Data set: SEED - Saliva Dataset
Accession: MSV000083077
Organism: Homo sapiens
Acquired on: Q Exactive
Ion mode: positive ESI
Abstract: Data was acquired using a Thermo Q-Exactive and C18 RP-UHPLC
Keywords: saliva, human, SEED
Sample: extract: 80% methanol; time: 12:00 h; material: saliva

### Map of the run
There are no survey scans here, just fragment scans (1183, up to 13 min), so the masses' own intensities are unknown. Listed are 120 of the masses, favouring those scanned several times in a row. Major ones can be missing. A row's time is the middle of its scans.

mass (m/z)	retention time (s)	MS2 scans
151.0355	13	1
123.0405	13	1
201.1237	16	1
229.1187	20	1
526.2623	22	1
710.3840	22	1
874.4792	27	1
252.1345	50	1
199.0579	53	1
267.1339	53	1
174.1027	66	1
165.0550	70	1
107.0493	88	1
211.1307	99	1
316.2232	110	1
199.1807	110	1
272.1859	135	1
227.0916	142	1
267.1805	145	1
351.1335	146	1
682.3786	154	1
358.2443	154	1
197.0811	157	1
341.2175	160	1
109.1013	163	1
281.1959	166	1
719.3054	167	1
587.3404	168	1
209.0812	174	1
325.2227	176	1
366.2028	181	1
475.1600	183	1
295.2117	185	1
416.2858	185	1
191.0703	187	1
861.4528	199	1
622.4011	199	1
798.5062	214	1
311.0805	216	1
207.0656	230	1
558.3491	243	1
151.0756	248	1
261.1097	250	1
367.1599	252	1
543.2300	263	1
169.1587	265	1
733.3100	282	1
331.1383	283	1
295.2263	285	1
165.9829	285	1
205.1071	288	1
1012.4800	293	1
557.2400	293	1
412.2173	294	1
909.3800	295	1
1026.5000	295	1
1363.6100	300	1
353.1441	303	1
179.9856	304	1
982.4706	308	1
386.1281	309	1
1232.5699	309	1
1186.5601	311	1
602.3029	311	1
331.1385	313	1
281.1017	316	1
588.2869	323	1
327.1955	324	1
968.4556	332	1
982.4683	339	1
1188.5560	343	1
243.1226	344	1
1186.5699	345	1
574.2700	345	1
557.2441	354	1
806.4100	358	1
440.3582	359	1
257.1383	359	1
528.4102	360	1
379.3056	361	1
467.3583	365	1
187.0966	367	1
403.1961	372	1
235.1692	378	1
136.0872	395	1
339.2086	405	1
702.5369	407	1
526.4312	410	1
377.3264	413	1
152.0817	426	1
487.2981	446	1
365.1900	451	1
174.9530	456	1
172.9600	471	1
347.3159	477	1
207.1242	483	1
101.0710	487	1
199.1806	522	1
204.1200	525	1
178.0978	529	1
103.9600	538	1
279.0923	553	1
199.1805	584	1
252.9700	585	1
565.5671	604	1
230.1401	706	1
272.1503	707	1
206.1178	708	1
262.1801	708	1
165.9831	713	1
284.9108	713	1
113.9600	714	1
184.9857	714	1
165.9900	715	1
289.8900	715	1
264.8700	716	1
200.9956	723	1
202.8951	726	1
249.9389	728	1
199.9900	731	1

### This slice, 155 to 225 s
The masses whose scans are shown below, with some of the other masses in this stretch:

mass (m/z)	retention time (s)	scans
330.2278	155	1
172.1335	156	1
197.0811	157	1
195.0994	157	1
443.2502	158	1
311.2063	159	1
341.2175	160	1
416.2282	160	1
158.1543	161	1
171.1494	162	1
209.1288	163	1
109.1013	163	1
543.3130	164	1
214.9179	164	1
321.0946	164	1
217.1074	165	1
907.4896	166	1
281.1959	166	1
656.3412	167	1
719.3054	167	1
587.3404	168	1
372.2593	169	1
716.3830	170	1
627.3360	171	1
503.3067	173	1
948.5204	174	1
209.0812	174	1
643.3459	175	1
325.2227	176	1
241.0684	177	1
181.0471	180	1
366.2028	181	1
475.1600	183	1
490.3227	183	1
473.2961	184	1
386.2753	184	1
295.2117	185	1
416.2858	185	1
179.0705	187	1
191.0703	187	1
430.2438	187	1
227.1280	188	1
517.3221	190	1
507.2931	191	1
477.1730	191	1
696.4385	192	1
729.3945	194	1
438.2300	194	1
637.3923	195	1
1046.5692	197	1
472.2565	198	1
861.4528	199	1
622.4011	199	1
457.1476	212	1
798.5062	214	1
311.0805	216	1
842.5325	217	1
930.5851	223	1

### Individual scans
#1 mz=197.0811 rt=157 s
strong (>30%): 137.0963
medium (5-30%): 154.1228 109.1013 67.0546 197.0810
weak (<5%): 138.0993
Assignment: Ion formula probably C10H13O4+. Estimated probability 0.50.
Peaks: 197.0810 precursor; 109.1013 C8H13+ (C2O4 lost); 67.0546 C5H7+ (C5H6O4 lost)

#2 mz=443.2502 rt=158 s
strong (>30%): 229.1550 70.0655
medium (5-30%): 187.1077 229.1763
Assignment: Likely formula C20H34N4O7 ([M+H]+, ion C20H35N4O7+). Estimated probability 0.99.
Chance of each structure for C20H34N4O7 [M+H]+: CC(C)CC(NC(=O)C1CCCN1C(=O)C(NC(=O)C(N)CC(=O)O)C(C)C)C(=O)O (in silico) 7%; CCC(C)C(NC(=O)C1CCCN1C(=O)C(NC(=O)C(N)CC(=O)O)C(C)C)C(=O)O (in silico) 4%; none of these 89%
Peaks: 229.1550 C11H21N2O3+; 187.1077 C8H15N2O3+; 70.0655 C4H8N+

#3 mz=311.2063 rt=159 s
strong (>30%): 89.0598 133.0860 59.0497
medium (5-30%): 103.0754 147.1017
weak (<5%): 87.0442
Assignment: Likely formula C14H30O7 ([M+H]+, ion C14H31O7+). Estimated probability 0.99. Likely class: Organooxygen compounds.
Chance of each structure for C14H30O7 [M+H]+: CC(O)COC(C)COCCOCCOCCOCCO (in silico) 8%; CC(CO)OCC(C)OCCOCCOCCOCCO (in silico) 7%; CC(O)COCCOCCOCCOCCOCC(C)O (in silico) 3%; none of these 82%
Peaks: 147.1017 C7H15O3+ (C7H16O4 lost); 133.0860 C6H13O3+ (C8H18O4 lost); 103.0754 C5H11O2+; 89.0598 C4H9O2+; 87.0442 C4H7O2+; 59.0497 C3H7O+

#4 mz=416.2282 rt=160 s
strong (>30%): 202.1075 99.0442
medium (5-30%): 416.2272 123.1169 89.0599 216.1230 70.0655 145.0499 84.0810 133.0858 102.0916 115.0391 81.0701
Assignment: Likely formula C20H33NO8 ([M+H]+, ion C20H34NO8+). Estimated probability 0.92.
Peaks: 416.2272 precursor; 216.1230 C10H18NO4+; 202.1075 C9H16NO4+; 145.0499 C6H9O4+; 133.0858 C6H13O3+; 123.1169 C9H15+; 115.0391 C5H7O3+; 102.0916 C5H12NO+; 99.0442 C5H7O2+; 89.0599 C4H9O2+; 84.0810 C5H10N+; 81.0701 C6H9+; 70.0655 C4H8N+

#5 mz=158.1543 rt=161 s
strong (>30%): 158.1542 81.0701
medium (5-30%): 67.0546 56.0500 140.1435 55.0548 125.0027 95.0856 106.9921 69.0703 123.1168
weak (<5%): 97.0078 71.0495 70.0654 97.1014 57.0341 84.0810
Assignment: Ion formula C9H20NO+; adduct and structure open. Estimated probability 1.00.
Peaks: 158.1542 precursor; 140.1435 C9H18N+ (H2O lost); 123.1168 C9H15+ (H2O + NH3 lost); 97.1014 C7H13+ (C2H7NO lost); 95.0856 C7H11+; 84.0810 C5H10N+ (C4H10O lost); 81.0701 C6H9+; 71.0495 C4H7O+ (C5H13N lost); 70.0654 C4H8N+ (C5H12O lost); 69.0703 C5H9+ (C4H11NO lost); 67.0546 C5H7+; 57.0341 C3H5O+ (C6H15N lost); 56.0500 C3H6N+ (C6H14O lost); 55.0548 C4H7+ (C5H13NO lost)

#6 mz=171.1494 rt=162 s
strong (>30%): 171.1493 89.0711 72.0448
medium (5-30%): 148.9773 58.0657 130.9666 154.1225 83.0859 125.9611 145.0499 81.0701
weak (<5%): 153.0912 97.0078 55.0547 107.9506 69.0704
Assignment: Likely formula C9H18N2O ([M+H]+, ion C9H19N2O+). Estimated probability 0.95.
Chance of each structure for C9H18N2O [M+H]+: 3-Cyclohexyl-1,1-dimethylurea, CN(C)C(=O)NC1CCCCC1 27%; none of these 73%
Peaks: 171.1493 precursor; 154.1225 C9H16NO+ (NH3 lost); 89.0711 C3H9N2O+ (C6H10 lost); 83.0859 C6H11+ (C3H8N2O lost); 81.0701 C6H9+ (C3H10N2O lost); 72.0448 C3H6NO+ (C6H13N lost); 69.0704 C5H9+ (C4H10N2O lost); 58.0657 C3H8N+ (C6H11NO lost); 55.0547 C4H7+ (C5H12N2O lost)

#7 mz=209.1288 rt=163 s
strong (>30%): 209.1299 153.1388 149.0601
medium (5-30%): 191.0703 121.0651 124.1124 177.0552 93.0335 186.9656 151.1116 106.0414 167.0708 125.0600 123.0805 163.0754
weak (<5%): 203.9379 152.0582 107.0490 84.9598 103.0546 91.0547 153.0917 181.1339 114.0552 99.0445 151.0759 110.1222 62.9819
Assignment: Ion formula probably C11H17N2O2+. Estimated probability 0.58.
Peaks: 209.1299 precursor; 181.1339 C10H17N2O+ (CO lost); 163.0754 C10H11O2+ (CH6N2 lost); 153.1388 C9H17N2+ (C2O2 lost); 153.0917 C9H13O2+ (C2H4N2 lost); 152.0582 C7H8N2O2+•; 151.1116 C10H15O+ (CH2N2O lost); 151.0759 C9H11O2+ (C2H6N2 lost); 149.0601 C9H9O2+ (C2H8N2 lost); 125.0600 C7H9O2+ (C4H8N2 lost); 124.1124 C8H14N+ (C3H3NO2 lost); 123.0805 C8H11O+ (C3H6N2O lost); 121.0651 C8H9O+ (C3H8N2O lost); 114.0552 C5H8NO2+ (C6H9N lost); 107.0490 C7H7O+ (C4H10N2O lost); 106.0414 C7H6O+•; 103.0546 C8H7+ (C3H10N2O2 lost); 99.0445 C5H7O2+ (C6H10N2 lost); 93.0335 C6H5O+ (C5H12N2O lost); 91.0547 C7H7+ (C4H10N2O2 lost)

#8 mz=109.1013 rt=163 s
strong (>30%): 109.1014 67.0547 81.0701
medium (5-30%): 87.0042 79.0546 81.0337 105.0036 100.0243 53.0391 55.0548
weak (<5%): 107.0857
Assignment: Ion formula C8H13+; adduct and structure open. Possibly formed in the source. Estimated probability 1.00.
Peaks: 109.1014 precursor; 81.0701 C6H9+ (C2H4 lost); 79.0546 C6H7+ (C2H6 lost); 67.0547 C5H7+ (C3H6 lost); 55.0548 C4H7+ (C4H6 lost); 53.0391 C4H5+ (C4H8 lost)

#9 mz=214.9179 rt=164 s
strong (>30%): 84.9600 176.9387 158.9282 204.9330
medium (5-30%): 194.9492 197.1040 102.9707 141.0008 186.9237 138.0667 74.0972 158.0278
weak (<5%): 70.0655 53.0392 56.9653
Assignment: Likely inorganic or metal-containing ion. Estimated probability 0.80.

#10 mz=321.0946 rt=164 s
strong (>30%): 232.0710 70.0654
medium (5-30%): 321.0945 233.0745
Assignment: By mass alone: 70.0654 C4H8N+. Often a marker: 70.0654 (proline immonium); isomers are possible. Candidate ion formulas, none certain: C12H21N2O4S2+, score 0.09.

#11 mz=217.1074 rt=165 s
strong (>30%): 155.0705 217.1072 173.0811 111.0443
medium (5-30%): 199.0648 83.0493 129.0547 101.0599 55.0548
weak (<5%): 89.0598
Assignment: Ion formula C10H17O5+; adduct and structure open. Estimated probability 0.99.
Peaks: 217.1072 precursor; 173.0811 C8H13O4+ (C2H4O lost); 155.0705 C8H11O3+ (C2H6O2 lost); 129.0547 C6H9O3+ (C4H8O2 lost); 111.0443 C6H7O2+ (C4H10O3 lost); 101.0599 C5H9O2+ (C5H8O3 lost); 89.0598 C4H9O2+ (C6H8O3 lost); 83.0493 C5H7O+ (C5H10O4 lost); 55.0548 C4H7+ (C6H10O5 lost)

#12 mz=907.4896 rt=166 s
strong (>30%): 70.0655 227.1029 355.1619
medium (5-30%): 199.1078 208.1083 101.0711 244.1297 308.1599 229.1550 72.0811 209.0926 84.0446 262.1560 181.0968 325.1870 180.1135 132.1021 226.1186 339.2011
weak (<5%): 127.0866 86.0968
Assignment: Ion formula probably C41H67N10O13+. Estimated probability 0.82.
Peaks: 308.1599 C15H22N3O4+; 262.1560 C14H20N3O2+; 244.1297 C10H18N3O4+; 229.1550 C11H21N2O3+; 227.1029 C10H15N2O4+; 226.1186 C10H16N3O3+; 209.0926 C10H13N2O3+; 208.1083 C10H14N3O2+; 199.1078 C9H15N2O3+; 181.0968 C9H13N2O2+; 180.1135 C9H14N3O+; 132.1021 C6H14NO2+; 127.0866 C6H11N2O+; 101.0711 C4H9N2O+; 86.0968 C5H12N+; 84.0446 C4H6NO+; 72.0811 C4H10N+; 70.0655 C4H8N+

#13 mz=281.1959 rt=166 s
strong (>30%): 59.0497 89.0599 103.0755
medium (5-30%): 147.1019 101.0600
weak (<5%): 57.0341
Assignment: Likely formula C13H28O6 ([M+H]+, ion C13H29O6+). Estimated probability 0.99. Likely class: Organooxygen compounds.
Peaks: 147.1019 C7H15O3+ (C6H14O3 lost); 103.0755 C5H11O2+ (C8H18O4 lost); 101.0600 C5H9O2+; 89.0599 C4H9O2+ (C9H20O4 lost); 59.0497 C3H7O+; 57.0341 C3H5O+

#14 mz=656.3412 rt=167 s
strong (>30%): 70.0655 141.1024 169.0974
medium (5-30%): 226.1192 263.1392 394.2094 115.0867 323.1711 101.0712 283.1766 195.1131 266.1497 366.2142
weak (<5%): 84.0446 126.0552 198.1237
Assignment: Likely formula C32H45N7O8 ([M+H]+, ion C32H46N7O8+). Estimated probability 0.99. Likely class: Polypeptides.
Chance of each structure for C32H45N7O8 [M+H]+: CC(N)C(=O)N1CCCC1C(=O)N1CCCC1C(=O)NC(CCC(N)=O)C(=O)N1CCCC1C(=O)NC(Cc1ccccc1)C(=O)O (in silico) 22%; none of these 78%
Peaks: 394.2094 C18H28N5O5+; 266.1497 C13H20N3O3+; 263.1392 C14H19N2O3+; 226.1192 C10H16N3O3+; 198.1237 C9H16N3O2+; 195.1131 C10H15N2O2+; 169.0974 C8H13N2O2+; 141.1024 C7H13N2O+; 126.0552 C6H8NO2+; 115.0867 C5H11N2O+; 101.0712 C4H9N2O+; 84.0446 C4H6NO+; 70.0655 C4H8N+

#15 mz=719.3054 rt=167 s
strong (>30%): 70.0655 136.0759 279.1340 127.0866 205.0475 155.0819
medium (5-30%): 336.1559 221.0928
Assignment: Ion formula C36H43N6O10+; adduct and structure open. Estimated probability 0.98. Likely class: Polypeptides.
Peaks: 336.1559 C16H22N3O5+; 279.1340 C14H19N2O4+; 221.0928 C11H13N2O3+; 205.0475 C7H5N6O2+; 155.0819 C7H11N2O2+; 136.0759 C8H10NO+; 127.0866 C6H11N2O+; 70.0655 C4H8N+

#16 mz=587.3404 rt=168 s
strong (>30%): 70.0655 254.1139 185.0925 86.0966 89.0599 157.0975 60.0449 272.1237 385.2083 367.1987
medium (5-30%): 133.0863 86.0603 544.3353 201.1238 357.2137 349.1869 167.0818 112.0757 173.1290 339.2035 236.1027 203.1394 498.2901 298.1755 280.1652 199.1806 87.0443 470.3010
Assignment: Likely formula C26H46N6O9 ([M+H]+, ion C26H47N6O9+). Estimated probability 0.97. Likely class: Polypeptides.
Peaks: 544.3353 C25H46N5O8+ (HNCO lost); 385.2083 C17H29N4O6+; 367.1987 C17H27N4O5+; 339.2035 C16H27N4O4+; 298.1755 C14H24N3O4+; 280.1652 C14H22N3O3+; 272.1237 C11H18N3O5+; 254.1139 C11H16N3O4+; 236.1027 C11H14N3O3+; 203.1394 C9H19N2O3+; 201.1238 C9H17N2O3+; 199.1806 C11H23N2O+; 185.0925 C8H13N2O3+; 173.1290 C8H17N2O2+; 167.0818 C8H11N2O2+; 157.0975 C7H13N2O2+; 133.0863 C6H13O3+; 112.0757 C6H10NO+; 89.0599 C4H9O2+; 87.0443 C4H7O2+; 86.0966 C5H12N+; 86.0603 C4H8NO+; 70.0655 C4H8N+; 60.0449 C2H6NO+

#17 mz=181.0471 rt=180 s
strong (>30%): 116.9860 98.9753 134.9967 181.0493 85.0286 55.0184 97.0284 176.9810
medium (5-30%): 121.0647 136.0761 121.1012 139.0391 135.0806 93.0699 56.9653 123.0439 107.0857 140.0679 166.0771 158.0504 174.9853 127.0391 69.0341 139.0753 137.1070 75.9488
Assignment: By mass alone: 139.0391 C7H7O3+, 127.0391 C6H7O3+, 97.0284 C5H5O2+, 85.0286 C4H5O2+, 69.0341 C4H5O+, 55.0184 C3H3O+.

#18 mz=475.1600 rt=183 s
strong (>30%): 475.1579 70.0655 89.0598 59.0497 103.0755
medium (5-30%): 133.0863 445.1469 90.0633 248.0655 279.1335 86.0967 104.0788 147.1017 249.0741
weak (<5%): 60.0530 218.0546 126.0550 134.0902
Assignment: By mass alone: 147.1017 C7H15O3+, 133.0863 C6H13O3+, 103.0755 C5H11O2+, 89.0598 C4H9O2+, 86.0967 C5H12N+, 70.0655 C4H8N+, 59.0497 C3H7O+. Often a marker: 133.0863 (polyethylene glycol unit), 89.0598 (polyethylene glycol unit), 70.0655 (proline immonium); isomers are possible.

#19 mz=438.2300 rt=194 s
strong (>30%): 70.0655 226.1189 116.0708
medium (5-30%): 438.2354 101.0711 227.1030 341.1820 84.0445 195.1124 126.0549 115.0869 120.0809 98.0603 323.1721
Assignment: By mass alone: 126.0549 C6H8NO2+, 120.0809 C8H10N+, 116.0708 C5H10NO2+, 115.0869 C5H11N2O+, 101.0711 C4H9N2O+, 98.0603 C5H8NO+, 84.0445 C4H6NO+, 70.0655 C4H8N+. Often a marker: 70.0655 (proline immonium); isomers are possible.

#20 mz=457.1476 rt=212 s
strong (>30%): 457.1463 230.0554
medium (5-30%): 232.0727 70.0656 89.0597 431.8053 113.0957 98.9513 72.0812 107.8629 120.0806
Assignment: By mass alone: 120.0806 C8H10N+, 89.0597 C4H9O2+, 72.0812 C4H10N+, 70.0656 C4H8N+. Often a marker: 89.0597 (polyethylene glycol unit), 70.0656 (proline immonium); isomers are possible.

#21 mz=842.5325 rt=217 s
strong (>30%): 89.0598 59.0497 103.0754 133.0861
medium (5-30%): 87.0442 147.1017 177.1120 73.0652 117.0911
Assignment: Likely formula C37H76O19 ([M+NH4]+, ion C37H80NO19+). Estimated probability 0.80.
Chance of each structure for C37H76O19 [M+NH4]+: COCCOCCOCCOCCOCCOCCOCCOCCOCCOCCOCCOCCOCCOCCOCCOCCOCCOCCO 49%; none of these 51%
Peaks: 177.1120 C8H17O4+; 147.1017 C7H15O3+; 133.0861 C6H13O3+; 117.0911 C6H13O2+; 103.0754 C5H11O2+; 89.0598 C4H9O2+; 87.0442 C4H7O2+; 73.0652 C4H9O+; 59.0497 C3H7O+

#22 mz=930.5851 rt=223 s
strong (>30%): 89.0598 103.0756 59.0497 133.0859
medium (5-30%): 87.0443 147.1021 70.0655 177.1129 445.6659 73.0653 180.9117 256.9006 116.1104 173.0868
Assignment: Likely formula C41H84O21 ([M+NH4]+, ion C41H88NO21+). Estimated probability 0.77.
Chance of each structure for C41H84O21 [M+NH4]+: COCCOCCOCCOCCOCCOCCOCCOCCOCCOCCOCCOCCOCCOCCOCCOCCOCCOCCOCCOCCO 49%; none of these 51%
Peaks: 177.1129 C8H17O4+; 147.1021 C7H15O3+; 133.0859 C6H13O3+; 103.0756 C5H11O2+; 89.0598 C4H9O2+; 87.0443 C4H7O2+; 73.0653 C4H9O+; 59.0497 C3H7O+

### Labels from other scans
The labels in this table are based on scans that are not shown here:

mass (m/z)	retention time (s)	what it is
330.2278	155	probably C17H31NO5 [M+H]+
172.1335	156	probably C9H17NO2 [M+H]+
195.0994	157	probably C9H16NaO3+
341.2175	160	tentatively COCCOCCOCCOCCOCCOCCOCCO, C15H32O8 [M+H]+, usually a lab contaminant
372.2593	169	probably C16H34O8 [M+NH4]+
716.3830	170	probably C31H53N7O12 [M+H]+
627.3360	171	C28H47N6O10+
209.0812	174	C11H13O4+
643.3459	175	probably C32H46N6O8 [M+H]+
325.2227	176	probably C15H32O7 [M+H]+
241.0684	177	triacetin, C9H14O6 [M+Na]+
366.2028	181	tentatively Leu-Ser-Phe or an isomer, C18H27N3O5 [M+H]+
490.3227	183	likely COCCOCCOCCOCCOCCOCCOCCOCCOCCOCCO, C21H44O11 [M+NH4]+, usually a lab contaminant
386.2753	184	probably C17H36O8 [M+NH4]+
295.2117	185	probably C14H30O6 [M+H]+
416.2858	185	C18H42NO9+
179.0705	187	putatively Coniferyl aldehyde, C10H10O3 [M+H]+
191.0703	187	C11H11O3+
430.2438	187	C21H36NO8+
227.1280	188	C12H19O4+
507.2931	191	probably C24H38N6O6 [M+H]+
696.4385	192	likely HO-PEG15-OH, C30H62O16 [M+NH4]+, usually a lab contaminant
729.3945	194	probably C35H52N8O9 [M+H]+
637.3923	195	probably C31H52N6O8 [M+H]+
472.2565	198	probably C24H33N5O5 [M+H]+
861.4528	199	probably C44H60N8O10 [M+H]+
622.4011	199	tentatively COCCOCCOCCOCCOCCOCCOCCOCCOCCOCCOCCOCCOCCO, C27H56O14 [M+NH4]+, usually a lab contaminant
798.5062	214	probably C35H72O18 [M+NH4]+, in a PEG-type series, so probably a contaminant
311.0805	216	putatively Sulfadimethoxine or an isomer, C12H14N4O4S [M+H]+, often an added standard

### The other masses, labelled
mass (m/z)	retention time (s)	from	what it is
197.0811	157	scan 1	tentatively C10H13O4+
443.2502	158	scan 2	probably C20H34N4O7 [M+H]+
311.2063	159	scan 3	probably C14H30O7 [M+H]+
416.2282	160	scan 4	probably C20H33NO8 [M+H]+
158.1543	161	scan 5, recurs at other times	C9H20NO+ (perhaps background, or a peak's tail)
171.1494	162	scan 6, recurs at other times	probably C9H18N2O [M+H]+ (perhaps background, or a peak's tail)
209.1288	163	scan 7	tentatively C11H17N2O2+
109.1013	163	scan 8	C8H13+
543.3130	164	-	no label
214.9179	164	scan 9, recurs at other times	probably an inorganic or metal-containing ion (perhaps background, or a peak's tail)
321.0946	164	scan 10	no label
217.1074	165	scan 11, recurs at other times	C10H17O5+ (perhaps background, or a peak's tail)
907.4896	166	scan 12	tentatively C41H67N10O13+
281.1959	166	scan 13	probably C13H28O6 [M+H]+
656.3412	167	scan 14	probably C32H45N7O8 [M+H]+
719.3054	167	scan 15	C36H43N6O10+
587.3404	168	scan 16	probably C26H46N6O9 [M+H]+
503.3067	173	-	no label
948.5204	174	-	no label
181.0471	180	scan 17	no label
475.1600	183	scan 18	no label
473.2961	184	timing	probably [M+H]+ of the molecule that gives 490.3227 (likely COCCOCCOCCOCCOCCOCCOCCOCCOCCOCCO), usually a lab contaminant
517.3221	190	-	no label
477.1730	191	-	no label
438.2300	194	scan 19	no label
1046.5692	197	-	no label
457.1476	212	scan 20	no label
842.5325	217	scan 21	probably C37H76O19 [M+NH4]+, in a PEG-type series, so probably a contaminant
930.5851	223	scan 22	probably C41H84O21 [M+NH4]+

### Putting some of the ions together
- At 183 s, 2 masses probably come from one molecule, likely COCCOCCOCCOCCOCCOCCOCCOCCOCCOCCO (C21H44O11), usually a lab contaminant: 490.3227 [M+NH4]+ and 473.2961 [M+H]+.